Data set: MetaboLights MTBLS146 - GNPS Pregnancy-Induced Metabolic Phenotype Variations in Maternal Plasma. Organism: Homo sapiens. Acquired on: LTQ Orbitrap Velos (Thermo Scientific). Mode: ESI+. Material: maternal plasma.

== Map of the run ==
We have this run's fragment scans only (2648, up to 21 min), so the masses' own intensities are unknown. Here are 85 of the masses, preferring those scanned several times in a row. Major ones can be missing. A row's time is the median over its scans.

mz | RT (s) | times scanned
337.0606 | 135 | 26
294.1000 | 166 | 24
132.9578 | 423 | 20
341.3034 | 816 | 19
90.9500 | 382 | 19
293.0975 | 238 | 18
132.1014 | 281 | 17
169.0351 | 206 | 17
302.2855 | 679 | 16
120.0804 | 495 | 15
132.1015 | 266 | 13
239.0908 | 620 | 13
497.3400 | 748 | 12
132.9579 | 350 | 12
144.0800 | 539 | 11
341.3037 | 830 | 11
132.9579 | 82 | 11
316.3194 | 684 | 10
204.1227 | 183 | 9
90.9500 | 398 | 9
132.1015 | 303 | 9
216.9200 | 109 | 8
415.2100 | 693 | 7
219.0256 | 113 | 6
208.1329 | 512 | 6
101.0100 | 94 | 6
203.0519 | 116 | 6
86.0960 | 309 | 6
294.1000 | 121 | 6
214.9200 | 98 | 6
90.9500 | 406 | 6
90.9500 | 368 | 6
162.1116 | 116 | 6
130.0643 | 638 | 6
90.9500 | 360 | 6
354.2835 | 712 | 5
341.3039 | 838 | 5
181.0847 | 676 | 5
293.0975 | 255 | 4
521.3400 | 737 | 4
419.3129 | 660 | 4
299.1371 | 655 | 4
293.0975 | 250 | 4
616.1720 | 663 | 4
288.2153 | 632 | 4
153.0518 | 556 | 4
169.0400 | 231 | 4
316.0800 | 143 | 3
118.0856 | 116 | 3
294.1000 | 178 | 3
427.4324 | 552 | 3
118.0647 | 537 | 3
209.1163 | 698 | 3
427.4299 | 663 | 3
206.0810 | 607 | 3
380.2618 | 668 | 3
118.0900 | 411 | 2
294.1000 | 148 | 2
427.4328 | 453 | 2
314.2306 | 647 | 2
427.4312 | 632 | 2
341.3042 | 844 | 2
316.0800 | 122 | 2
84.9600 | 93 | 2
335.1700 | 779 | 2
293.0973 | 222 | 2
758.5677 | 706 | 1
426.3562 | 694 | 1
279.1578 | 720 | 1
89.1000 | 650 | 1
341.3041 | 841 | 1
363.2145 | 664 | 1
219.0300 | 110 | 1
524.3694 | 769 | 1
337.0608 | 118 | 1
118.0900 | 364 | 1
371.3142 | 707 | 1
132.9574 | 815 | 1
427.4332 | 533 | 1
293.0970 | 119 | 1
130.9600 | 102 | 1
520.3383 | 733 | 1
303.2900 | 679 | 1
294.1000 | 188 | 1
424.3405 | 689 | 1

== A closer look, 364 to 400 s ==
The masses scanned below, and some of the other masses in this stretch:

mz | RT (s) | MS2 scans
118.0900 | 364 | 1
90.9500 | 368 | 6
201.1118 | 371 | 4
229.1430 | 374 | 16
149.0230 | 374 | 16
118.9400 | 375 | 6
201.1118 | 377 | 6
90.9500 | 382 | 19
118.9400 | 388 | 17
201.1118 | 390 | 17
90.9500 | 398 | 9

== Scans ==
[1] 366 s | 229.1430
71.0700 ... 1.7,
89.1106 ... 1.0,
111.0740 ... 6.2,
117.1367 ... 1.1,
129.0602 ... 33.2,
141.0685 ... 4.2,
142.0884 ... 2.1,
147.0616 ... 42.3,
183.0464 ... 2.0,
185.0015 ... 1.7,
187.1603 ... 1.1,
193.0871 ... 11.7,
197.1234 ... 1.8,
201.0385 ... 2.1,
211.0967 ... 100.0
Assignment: The ion is C12H21O4+. This scan alone may not settle the call. Some main peaks are unassigned, so the spectrum may be mixed.

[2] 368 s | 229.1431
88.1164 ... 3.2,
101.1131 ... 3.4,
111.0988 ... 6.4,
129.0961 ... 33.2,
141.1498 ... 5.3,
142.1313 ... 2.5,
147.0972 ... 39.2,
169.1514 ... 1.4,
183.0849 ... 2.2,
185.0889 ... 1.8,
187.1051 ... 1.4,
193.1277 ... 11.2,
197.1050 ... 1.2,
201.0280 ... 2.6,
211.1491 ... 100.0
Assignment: Best ion formula, uncertain: C12H21O4+. This scan alone may not settle the call. Some main peaks are unassigned, so the spectrum may be mixed.

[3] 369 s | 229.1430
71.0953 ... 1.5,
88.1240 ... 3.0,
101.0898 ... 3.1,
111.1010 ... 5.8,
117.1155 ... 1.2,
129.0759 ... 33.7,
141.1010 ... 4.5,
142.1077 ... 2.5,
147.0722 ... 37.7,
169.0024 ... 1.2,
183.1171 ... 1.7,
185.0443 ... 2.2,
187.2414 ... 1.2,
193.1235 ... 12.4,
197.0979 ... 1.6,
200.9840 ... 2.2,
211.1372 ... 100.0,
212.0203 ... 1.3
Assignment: Best ion formula, uncertain: C12H21O4+. This scan alone may not settle the call. Some main peaks are unassigned, so the spectrum may be mixed.

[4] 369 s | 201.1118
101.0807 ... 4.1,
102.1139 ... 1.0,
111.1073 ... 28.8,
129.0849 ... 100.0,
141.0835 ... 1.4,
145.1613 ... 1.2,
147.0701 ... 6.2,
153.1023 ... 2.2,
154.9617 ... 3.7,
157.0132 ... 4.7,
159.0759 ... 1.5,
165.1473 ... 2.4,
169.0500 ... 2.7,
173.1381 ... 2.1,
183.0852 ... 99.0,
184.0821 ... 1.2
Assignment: Best ion formula, uncertain: C10H17O4+. This scan alone may not settle the call. Some main peaks are unassigned, so the spectrum may be mixed.

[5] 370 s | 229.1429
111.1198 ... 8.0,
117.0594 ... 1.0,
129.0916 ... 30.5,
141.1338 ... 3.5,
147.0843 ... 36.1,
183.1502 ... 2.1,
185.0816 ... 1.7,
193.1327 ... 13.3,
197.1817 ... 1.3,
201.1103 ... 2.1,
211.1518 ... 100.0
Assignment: Best ion formula, uncertain: C12H21O4+. This scan alone may not settle the call. Some main peaks are unassigned, so the spectrum may be mixed.

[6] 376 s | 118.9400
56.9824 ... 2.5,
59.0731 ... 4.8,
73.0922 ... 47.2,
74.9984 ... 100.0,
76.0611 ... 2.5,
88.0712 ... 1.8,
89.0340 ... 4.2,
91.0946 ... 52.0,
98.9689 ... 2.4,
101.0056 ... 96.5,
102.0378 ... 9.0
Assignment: Likely inorganic or metal-containing ion. This scan alone may not settle the call.

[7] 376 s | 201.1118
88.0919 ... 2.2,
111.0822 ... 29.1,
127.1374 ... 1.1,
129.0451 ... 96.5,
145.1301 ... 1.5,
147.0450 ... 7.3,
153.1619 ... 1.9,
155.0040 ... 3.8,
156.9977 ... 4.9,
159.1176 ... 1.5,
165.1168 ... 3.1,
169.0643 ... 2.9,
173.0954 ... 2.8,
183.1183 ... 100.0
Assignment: Best ion formula, uncertain: C10H17O4+. This scan alone may not settle the call. Some main peaks are unassigned, so the spectrum may be mixed.

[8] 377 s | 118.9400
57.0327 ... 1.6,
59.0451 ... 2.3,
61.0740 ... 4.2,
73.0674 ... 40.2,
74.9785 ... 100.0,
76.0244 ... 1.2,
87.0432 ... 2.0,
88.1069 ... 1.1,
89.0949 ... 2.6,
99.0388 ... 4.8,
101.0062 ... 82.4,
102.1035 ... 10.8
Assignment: Likely inorganic or metal-containing ion. This scan alone may not settle the call.

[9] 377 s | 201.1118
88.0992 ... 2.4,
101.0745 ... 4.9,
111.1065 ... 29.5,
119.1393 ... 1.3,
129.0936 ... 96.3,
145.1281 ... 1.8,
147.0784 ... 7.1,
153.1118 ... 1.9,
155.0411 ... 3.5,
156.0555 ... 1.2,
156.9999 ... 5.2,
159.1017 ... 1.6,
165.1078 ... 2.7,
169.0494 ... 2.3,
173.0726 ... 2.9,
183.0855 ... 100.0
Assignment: Best ion formula, uncertain: C10H17O4+. This scan alone may not settle the call. Some main peaks are unassigned, so the spectrum may be mixed.

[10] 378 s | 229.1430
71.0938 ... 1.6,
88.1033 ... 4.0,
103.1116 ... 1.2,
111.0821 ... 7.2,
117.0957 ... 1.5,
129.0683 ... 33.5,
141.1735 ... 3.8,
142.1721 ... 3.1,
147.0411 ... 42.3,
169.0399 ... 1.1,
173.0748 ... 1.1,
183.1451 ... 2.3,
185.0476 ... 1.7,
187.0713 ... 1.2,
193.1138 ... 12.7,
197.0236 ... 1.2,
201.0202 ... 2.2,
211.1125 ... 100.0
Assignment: Best ion formula, uncertain: C12H21O4+. This scan alone may not settle the call. Some main peaks are unassigned, so the spectrum may be mixed.

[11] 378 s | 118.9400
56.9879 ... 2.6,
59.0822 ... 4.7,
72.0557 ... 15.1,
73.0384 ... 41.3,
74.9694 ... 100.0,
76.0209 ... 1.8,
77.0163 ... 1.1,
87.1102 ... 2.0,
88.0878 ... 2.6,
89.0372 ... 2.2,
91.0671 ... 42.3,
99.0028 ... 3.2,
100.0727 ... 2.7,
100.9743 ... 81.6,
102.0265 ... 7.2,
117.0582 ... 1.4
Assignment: Likely inorganic or metal-containing ion.

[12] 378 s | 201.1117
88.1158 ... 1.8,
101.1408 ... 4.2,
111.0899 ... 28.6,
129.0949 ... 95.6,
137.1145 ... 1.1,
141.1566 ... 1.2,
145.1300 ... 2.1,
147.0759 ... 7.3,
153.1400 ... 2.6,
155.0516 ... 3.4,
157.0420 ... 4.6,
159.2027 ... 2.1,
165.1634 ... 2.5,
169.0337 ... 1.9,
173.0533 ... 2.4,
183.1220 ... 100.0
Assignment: Best ion formula, uncertain: C10H17O4+. This scan alone may not settle the call. Some main peaks are unassigned, so the spectrum may be mixed.

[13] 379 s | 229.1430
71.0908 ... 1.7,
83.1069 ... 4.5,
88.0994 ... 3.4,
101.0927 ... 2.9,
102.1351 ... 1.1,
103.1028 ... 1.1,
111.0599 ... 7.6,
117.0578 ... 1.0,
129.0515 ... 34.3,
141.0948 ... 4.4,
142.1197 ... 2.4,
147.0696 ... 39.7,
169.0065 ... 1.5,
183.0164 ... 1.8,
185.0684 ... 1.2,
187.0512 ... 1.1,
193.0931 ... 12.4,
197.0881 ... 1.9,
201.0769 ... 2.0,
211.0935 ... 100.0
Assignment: The ion is C12H21O4+. This scan alone may not settle the call. Some main peaks are unassigned, so the spectrum may be mixed.

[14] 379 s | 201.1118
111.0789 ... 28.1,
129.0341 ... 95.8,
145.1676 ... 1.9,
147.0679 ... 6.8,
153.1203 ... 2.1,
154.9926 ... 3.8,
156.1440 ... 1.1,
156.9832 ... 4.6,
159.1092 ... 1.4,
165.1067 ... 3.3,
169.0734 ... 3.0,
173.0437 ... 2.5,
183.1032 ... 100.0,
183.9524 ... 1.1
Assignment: Best ion formula, uncertain: C10H17O4+. This scan alone may not settle the call.
Fragment ions:
  183.1032: C10H15O3+ (H2O lost)
  111.0789: C7H11O+ (C3H6O3 lost)

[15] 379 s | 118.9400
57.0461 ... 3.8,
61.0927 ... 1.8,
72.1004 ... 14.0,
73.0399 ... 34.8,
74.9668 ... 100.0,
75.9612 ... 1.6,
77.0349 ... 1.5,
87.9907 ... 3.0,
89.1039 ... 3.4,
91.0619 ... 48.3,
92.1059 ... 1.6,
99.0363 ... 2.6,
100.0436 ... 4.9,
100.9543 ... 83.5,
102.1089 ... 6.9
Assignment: Likely inorganic or metal-containing ion.

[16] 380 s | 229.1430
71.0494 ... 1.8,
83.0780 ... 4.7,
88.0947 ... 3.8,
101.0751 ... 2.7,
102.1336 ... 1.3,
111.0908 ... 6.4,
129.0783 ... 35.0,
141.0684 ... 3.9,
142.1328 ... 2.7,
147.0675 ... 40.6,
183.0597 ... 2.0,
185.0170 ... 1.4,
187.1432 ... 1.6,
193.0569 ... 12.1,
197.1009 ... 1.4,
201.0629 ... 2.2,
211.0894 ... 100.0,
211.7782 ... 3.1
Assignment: Best ion formula, uncertain: C12H21O4+. This scan alone may not settle the call. Some main peaks are unassigned, so the spectrum may be mixed.

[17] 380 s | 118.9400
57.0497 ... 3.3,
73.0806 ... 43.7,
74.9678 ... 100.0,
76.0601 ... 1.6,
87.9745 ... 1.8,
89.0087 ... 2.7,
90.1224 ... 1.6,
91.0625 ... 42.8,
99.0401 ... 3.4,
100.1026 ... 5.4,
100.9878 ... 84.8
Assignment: Likely inorganic or metal-containing ion. This scan alone may not settle the call.

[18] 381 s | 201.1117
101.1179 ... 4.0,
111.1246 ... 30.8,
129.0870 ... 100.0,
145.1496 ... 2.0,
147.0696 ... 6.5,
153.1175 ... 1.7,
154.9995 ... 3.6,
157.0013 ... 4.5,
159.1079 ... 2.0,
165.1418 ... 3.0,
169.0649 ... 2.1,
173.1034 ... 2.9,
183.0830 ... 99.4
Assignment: Best ion formula, uncertain: C10H17O4+. This scan alone may not settle the call. Some main peaks are unassigned, so the spectrum may be mixed.

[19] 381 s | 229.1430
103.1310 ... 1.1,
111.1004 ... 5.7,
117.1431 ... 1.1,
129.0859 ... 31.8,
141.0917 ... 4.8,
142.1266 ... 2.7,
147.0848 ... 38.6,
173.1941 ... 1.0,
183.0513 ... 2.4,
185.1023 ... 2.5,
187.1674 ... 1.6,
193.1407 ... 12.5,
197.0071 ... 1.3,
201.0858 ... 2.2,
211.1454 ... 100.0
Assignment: Best ion formula, uncertain: C12H21O4+. This scan alone may not settle the call. Some main peaks are unassigned, so the spectrum may be mixed.

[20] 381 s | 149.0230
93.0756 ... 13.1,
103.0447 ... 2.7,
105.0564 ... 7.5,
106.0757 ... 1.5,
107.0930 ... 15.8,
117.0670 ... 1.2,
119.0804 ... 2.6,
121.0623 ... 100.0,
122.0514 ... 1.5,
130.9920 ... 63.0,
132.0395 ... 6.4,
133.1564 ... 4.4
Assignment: Best ion formula, uncertain: C8H5O3+. This scan alone may not settle the call. Some main peaks are unassigned, so the spectrum may be mixed.

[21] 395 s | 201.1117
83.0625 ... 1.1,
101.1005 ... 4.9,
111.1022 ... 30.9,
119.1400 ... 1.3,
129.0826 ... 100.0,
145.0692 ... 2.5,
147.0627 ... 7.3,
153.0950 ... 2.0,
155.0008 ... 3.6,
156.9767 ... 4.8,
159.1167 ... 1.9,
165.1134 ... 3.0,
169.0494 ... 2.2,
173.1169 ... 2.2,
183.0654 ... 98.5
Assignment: Best ion formula, uncertain: C10H17O4+. This scan alone may not settle the call. Some main peaks are unassigned, so the spectrum may be mixed.

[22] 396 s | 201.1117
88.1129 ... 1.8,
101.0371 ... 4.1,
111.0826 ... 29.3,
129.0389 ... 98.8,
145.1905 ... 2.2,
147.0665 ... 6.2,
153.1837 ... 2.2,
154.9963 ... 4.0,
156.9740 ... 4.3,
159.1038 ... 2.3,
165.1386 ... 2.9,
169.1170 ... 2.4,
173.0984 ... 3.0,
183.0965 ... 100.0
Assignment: Best ion formula, uncertain: C10H17O4+. This scan alone may not settle the call. Some main peaks are unassigned, so the spectrum may be mixed.

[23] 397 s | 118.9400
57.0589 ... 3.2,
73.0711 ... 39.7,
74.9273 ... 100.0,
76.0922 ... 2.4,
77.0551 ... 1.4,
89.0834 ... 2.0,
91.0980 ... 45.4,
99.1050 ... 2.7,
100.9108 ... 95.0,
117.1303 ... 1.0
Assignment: Likely inorganic or metal-containing ion. This scan alone may not settle the call.

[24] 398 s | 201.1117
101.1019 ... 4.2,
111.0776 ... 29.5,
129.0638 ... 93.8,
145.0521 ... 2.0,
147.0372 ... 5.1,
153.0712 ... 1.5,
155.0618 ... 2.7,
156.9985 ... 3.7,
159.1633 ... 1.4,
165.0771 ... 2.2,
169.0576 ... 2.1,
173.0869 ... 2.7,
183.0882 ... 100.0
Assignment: Best ion formula, uncertain: C10H17O4+. This scan alone may not settle the call. Some main peaks are unassigned, so the spectrum may be mixed.

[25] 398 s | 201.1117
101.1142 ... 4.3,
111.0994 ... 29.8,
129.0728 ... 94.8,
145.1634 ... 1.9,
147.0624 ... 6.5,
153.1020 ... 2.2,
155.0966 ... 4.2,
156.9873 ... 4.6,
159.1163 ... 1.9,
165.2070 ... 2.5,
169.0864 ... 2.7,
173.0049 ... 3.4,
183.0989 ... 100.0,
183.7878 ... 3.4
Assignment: Best ion formula, uncertain: C10H17O4+. This scan alone may not settle the call. Some main peaks are unassigned, so the spectrum may be mixed.

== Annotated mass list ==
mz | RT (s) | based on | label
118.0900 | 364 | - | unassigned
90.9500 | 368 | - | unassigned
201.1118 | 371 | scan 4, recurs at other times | tentatively C10H17O4+ (the spectrum may be mixed) (perhaps background, or a peak's tail)
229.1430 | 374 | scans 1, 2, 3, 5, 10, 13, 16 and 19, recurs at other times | probably C12H21O4+ (the spectrum may be mixed) (perhaps background, or a peak's tail)
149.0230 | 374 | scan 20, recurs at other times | tentatively C8H5O3+ (the spectrum may be mixed) (perhaps background, or a peak's tail)
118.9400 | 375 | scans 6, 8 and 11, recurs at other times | probably an inorganic or metal-containing ion (perhaps background, or a peak's tail)
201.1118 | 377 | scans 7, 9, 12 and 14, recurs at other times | tentatively C10H17O4+ (the spectrum may be mixed) (perhaps background, or a peak's tail)
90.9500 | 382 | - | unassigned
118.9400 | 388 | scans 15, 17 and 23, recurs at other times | probably an inorganic or metal-containing ion (perhaps background, or a peak's tail)
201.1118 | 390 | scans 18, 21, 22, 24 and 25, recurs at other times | tentatively C10H17O4+ (the spectrum may be mixed) (perhaps background, or a peak's tail)
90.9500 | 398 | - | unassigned